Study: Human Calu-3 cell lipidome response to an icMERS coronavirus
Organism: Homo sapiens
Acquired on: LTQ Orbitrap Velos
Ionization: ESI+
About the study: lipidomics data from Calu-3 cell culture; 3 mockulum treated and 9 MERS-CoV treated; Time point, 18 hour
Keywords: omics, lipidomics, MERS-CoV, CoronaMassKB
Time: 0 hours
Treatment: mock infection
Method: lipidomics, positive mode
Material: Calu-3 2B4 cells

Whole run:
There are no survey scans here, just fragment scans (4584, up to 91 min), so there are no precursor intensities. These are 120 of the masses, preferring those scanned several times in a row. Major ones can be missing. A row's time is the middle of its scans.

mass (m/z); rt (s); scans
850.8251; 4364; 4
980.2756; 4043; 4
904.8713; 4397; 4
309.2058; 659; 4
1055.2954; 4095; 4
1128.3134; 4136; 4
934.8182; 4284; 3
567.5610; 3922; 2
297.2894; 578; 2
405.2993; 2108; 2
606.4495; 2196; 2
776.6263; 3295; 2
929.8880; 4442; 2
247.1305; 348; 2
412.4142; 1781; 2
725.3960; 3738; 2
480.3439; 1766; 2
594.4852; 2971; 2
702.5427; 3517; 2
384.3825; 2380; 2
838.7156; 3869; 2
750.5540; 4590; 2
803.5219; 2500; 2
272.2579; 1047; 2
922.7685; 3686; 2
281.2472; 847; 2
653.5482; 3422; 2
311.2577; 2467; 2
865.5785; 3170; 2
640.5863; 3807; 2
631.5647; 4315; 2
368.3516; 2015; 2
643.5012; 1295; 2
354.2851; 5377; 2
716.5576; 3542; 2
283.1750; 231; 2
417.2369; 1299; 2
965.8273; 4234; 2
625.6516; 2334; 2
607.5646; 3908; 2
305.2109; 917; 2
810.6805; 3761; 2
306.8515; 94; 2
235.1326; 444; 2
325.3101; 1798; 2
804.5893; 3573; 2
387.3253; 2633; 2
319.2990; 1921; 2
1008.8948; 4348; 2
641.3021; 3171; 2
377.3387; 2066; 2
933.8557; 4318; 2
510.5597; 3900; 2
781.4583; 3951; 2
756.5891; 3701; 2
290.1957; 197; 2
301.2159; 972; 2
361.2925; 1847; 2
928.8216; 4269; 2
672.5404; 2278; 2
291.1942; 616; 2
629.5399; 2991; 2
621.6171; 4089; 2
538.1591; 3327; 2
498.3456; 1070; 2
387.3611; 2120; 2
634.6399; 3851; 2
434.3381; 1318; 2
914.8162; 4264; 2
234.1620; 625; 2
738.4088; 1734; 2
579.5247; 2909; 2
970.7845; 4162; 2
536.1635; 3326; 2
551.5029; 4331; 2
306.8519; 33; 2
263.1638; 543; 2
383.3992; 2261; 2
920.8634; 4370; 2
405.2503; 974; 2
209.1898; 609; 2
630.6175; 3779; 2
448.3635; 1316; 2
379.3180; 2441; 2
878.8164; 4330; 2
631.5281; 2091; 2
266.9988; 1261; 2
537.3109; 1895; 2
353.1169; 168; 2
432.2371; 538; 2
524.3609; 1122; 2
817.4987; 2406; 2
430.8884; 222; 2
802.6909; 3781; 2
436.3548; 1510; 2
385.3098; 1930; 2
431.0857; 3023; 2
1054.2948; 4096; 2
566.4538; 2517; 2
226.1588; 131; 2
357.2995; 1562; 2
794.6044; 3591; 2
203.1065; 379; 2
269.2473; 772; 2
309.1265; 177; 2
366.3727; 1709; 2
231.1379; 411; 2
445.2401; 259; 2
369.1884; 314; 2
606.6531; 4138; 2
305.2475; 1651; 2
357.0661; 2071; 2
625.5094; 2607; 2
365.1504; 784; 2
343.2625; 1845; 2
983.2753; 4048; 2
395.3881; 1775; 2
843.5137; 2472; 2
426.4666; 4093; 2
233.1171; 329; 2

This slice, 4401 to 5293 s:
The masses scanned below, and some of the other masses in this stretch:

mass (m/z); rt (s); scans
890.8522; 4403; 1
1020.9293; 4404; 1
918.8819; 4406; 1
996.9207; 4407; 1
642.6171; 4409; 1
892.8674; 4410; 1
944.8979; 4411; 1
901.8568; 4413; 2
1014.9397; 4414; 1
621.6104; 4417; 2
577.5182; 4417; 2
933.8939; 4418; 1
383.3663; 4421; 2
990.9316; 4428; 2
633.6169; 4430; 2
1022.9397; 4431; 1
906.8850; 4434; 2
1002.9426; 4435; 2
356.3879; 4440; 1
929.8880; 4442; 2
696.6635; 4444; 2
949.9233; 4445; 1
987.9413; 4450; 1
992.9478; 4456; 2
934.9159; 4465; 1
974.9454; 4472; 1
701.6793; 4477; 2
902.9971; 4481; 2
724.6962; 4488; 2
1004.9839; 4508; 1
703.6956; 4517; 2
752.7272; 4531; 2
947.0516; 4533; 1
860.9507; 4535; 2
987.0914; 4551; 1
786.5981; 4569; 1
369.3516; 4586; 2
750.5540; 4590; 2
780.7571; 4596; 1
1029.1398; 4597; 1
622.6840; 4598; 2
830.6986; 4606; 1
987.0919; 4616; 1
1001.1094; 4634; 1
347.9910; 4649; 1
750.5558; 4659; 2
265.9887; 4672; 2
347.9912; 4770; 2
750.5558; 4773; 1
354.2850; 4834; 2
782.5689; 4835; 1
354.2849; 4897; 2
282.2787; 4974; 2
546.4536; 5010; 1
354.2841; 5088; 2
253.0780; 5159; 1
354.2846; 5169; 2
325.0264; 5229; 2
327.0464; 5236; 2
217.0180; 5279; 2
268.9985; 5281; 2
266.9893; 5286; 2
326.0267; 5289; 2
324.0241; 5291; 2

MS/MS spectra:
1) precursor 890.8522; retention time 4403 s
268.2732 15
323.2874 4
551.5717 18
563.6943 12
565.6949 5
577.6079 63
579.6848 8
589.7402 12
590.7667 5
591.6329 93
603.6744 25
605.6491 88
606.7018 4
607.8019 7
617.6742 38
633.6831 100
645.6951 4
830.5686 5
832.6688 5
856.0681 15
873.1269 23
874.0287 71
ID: Tentative composition C57H112NO5+. This scan alone may not settle the call.

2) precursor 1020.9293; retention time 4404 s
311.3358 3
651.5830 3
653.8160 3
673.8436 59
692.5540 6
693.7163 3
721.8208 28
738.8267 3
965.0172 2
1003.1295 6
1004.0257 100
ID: Tentative composition C67H122NO5+. This scan alone may not settle the call.

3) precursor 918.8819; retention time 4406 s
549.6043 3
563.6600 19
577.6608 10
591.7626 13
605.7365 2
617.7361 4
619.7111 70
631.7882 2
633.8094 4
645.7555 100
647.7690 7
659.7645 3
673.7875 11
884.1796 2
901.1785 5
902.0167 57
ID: Tentative composition C59H116NO5+. This scan alone may not settle the call.

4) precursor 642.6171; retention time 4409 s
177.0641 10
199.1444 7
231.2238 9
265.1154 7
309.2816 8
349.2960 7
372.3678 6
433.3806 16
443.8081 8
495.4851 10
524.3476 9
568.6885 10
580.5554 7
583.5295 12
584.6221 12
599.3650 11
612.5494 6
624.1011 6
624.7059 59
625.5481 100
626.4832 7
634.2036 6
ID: Tentative composition C43H80NO2+.

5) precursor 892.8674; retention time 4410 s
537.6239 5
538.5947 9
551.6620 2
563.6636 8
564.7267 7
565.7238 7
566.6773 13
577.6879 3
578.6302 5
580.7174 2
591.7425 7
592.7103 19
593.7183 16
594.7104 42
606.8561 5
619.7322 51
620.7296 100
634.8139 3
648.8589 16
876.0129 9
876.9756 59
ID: Tentative composition C57H114NO5+. This scan alone may not settle the call.

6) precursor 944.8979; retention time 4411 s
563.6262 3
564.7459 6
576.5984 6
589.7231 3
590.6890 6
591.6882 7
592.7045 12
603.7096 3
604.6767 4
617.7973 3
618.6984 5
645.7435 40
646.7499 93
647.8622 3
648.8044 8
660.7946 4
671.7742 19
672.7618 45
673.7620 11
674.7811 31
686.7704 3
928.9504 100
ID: Tentative composition C61H118NO5+. This scan alone may not settle the call.

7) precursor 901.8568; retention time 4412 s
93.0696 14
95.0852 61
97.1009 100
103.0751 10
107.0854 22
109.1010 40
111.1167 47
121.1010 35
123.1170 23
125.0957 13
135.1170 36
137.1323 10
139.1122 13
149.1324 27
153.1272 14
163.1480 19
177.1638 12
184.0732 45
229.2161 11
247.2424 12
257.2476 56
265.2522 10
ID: Small ions: 163.1480 C12H19+, 153.1272 C10H17O+, 149.1324 C11H17+, 139.1122 C9H15O+, 137.1323 C10H17+, 135.1170 C10H15+, 125.0957 C8H13O+, 123.1170 C9H15+, 121.1010 C9H13+, 111.1167 C8H15+, 109.1010 C8H13+, 107.0854 C8H11+, 103.0751 C5H11O2+, 97.1009 C7H13+, 95.0852 C7H11+, 93.0696 C7H9+. No confident formula. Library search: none.

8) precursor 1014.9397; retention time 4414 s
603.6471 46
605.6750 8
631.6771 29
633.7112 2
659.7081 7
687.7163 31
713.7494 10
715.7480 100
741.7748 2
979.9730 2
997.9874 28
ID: Tentative composition C65H124NO6+. This scan alone may not settle the call.

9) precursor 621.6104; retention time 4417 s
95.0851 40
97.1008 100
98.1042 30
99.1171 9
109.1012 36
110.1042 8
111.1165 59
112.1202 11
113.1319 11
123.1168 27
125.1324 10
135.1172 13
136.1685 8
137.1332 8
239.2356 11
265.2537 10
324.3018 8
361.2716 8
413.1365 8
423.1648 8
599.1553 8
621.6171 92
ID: Small ions: 135.1172 C10H15+, 125.1324 C9H17+, 123.1168 C9H15+, 113.1319 C8H17+, 111.1165 C8H15+, 109.1012 C8H13+, 99.1171 C7H15+, 97.1008 C7H13+, 95.0851 C7H11+. No confident formula. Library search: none.

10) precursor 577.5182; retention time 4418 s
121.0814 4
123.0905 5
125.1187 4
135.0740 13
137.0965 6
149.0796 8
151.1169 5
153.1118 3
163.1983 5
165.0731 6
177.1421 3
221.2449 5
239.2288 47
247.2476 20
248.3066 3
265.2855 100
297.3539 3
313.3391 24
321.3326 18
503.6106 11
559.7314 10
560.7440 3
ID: Tentative composition C37H69O4+. This scan alone may not settle the call. Some main peaks are unassigned, so the spectrum may be mixed.

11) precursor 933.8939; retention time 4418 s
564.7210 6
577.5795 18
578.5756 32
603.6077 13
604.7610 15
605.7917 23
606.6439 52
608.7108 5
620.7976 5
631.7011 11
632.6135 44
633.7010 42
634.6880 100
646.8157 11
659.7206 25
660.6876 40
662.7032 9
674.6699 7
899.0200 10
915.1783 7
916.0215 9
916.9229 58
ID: Tentative composition C59H117N2O5+. This scan alone may not settle the call. Estimated probability 0.75.
Peak assignments: m/z 603.6077 C41H79O2+ | m/z 633.7010 C43H89N2+ | m/z 634.6880 C43H88NO+

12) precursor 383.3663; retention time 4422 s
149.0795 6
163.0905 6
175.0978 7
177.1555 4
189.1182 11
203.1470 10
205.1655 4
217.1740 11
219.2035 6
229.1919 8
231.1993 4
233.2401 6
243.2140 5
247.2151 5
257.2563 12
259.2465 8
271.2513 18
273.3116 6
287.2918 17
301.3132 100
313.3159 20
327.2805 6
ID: The ion is C28H47+. This scan alone may not settle the call. Some main peaks are unassigned, so the spectrum may be mixed.

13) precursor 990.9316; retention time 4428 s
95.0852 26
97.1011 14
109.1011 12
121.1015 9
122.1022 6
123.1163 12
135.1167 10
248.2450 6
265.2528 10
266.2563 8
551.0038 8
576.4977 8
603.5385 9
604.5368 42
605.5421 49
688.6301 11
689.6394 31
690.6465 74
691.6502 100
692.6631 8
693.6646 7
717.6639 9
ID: Small ions: 135.1167 C10H15+, 123.1163 C9H15+, 121.1015 C9H13+, 109.1011 C8H13+, 97.1011 C7H13+, 95.0852 C7H11+. No confident formula. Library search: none.

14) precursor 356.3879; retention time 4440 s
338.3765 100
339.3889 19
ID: The ion is C23H50NO+.

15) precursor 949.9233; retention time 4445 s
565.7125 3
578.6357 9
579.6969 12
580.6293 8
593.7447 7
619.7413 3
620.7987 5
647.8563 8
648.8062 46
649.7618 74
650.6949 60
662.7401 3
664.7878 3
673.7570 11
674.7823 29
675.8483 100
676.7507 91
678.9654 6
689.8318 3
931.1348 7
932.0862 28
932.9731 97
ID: Tentative composition C60H121N2O5+. This ion alone may not settle the call.

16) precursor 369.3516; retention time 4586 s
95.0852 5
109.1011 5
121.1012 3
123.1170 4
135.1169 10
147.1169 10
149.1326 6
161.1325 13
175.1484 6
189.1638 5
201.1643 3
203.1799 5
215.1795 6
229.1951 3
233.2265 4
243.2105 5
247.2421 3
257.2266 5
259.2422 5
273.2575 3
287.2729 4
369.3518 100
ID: The ion is C27H45+. Estimated probability 1.00. Likely class: Steroids and steroid derivatives.
Peak assignments: m/z 95.0852 C7H11+ | m/z 109.1011 C8H13+ | m/z 121.1012 C9H13+ | m/z 123.1170 C9H15+ | m/z 135.1169 C10H15+ | m/z 147.1169 C11H15+ | m/z 149.1326 C11H17+ | m/z 161.1325 C12H17+ | m/z 175.1484 C13H19+ | m/z 189.1638 C14H21+ | m/z 201.1643 C15H21+ | m/z 203.1799 C15H23+ | m/z 215.1795 C16H23+ | m/z 229.1951 C17H25+ | m/z 233.2265 C17H29+ | m/z 243.2105 C18H27+ | m/z 247.2421 C18H31+ | m/z 257.2266 C19H29+ | m/z 259.2422 C19H31+ | m/z 273.2575 C20H33+ (C7H12 lost) | m/z 287.2729 C21H35+ (C6H10 lost) | m/z 369.3518 precursor

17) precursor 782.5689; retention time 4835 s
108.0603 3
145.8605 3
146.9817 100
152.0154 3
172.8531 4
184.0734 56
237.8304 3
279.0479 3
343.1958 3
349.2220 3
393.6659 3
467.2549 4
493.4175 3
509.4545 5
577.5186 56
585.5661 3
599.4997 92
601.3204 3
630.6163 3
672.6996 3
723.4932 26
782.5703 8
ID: [M+Na]+ of PC 34:1, C42H82NO8P. Estimated probability 0.96.
Peak assignments: m/z 146.9817 C2H5NaO4P+ | m/z 599.4997 C37H68NaO4+ | m/z 723.4932 C39H73NaO8P+ (C3H9N lost) | m/z 782.5703 precursor

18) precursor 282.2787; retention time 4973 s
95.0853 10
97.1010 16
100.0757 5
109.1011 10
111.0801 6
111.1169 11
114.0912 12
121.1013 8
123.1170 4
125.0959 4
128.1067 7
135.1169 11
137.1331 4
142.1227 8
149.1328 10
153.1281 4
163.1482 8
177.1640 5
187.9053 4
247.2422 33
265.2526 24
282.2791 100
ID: C18H35NO, [M+H]+: FA 18:1 amide or an isomer (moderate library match).
Peak assignments: m/z 95.0853 C7H11+ | m/z 97.1010 C7H13+ | m/z 100.0757 C5H10NO+ | m/z 109.1011 C8H13+ | m/z 111.0801 C7H11O+ | m/z 111.1169 C8H15+ | m/z 114.0912 C6H12NO+ | m/z 121.1013 C9H13+ | m/z 123.1170 C9H15+ | m/z 125.0959 C8H13O+ | m/z 128.1067 C7H14NO+ | m/z 135.1169 C10H15+ | m/z 137.1331 C10H17+ | m/z 142.1227 C8H16NO+ | m/z 149.1328 C11H17+ | m/z 153.1281 C10H17O+ | m/z 247.2422 C18H31+ (H2O + NH3 lost) | m/z 265.2526 C18H33O+ (NH3 lost) | m/z 282.2791 precursor

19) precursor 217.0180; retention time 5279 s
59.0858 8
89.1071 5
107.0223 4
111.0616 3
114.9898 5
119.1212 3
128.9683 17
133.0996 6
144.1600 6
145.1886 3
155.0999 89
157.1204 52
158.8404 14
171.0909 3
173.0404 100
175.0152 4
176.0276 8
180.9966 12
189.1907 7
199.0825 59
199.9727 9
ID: Precursor loses 2 H2O to 180.9966. No confident formula. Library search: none.

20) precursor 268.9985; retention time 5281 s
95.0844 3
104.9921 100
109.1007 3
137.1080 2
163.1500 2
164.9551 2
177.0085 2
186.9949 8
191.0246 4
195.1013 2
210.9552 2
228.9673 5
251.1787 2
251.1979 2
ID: Reads as salt cluster ion (C6H9O6Na4+). Estimated probability 0.97.

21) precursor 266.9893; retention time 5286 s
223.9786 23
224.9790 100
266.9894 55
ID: Reads as inorganic or metal-containing ion. Estimated probability 0.80.

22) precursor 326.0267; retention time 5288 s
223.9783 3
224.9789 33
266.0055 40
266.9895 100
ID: Precursor loses C2H4O2 to 266.0055. Ranked ion formulas (unconfirmed): C14H7F3NO5+, score 0.32. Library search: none.

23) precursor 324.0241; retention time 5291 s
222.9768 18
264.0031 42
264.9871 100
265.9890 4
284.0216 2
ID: Precursor loses C2H4O2 to 264.0031. Ranked ion formulas (unconfirmed): C8H16KNO8P+, score 0.47. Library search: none.

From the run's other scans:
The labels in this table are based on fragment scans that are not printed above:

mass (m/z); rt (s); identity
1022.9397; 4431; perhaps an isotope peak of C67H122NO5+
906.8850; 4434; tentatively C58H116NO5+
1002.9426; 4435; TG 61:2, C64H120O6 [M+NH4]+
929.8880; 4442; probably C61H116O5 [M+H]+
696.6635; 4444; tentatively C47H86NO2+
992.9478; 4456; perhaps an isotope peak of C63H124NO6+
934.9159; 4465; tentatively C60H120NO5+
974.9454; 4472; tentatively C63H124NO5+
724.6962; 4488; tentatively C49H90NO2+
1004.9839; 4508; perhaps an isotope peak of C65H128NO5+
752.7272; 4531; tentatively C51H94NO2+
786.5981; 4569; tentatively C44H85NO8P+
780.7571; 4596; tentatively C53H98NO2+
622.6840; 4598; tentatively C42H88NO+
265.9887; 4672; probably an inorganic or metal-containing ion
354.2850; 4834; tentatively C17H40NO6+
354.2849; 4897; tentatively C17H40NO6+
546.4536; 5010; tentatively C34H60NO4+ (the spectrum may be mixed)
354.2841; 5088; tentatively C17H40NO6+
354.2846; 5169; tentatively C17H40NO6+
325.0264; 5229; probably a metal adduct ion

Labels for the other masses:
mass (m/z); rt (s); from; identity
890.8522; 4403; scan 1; tentatively C57H112NO5+
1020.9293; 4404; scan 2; tentatively C67H122NO5+
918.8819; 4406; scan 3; tentatively C59H116NO5+
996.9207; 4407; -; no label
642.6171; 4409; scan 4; tentatively C43H80NO2+
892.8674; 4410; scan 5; tentatively C57H114NO5+
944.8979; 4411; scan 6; tentatively C61H118NO5+
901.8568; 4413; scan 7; no label
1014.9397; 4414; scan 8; tentatively C65H124NO6+
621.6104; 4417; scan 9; no label
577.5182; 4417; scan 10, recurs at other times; tentatively C37H69O4+ (the spectrum may be mixed) (perhaps background, or a peak's tail)
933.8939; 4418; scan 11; tentatively C59H117N2O5+
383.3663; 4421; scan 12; probably C28H47+ (the spectrum may be mixed)
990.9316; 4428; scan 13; no label
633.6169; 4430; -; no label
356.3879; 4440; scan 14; probably C23H50NO+
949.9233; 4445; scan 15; tentatively C60H121N2O5+
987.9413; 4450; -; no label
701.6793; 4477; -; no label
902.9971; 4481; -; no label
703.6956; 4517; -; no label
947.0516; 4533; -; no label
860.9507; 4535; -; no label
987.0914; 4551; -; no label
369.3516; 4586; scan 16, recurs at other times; C27H45+ (perhaps background, or a peak's tail)
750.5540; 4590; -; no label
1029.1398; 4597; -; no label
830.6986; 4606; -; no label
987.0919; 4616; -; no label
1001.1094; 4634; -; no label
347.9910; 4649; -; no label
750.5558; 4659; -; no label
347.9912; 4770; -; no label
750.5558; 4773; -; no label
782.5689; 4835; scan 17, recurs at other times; PC 34:1, C42H82NO8P [M+Na]+ (perhaps background, or a peak's tail)
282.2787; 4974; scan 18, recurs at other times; tentatively FA 18:1 amide or an isomer, C18H35NO [M+H]+, usually a lab contaminant (perhaps background, or a peak's tail)
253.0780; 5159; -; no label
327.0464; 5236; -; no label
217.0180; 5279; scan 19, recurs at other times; no label (perhaps background, or a peak's tail)
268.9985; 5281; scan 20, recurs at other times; probably a salt cluster ion (perhaps background, or a peak's tail)
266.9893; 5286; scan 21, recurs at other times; probably an inorganic or metal-containing ion (perhaps background, or a peak's tail)
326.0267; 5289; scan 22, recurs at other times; no label (perhaps background, or a peak's tail)
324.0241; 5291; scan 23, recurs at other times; no label (perhaps background, or a peak's tail)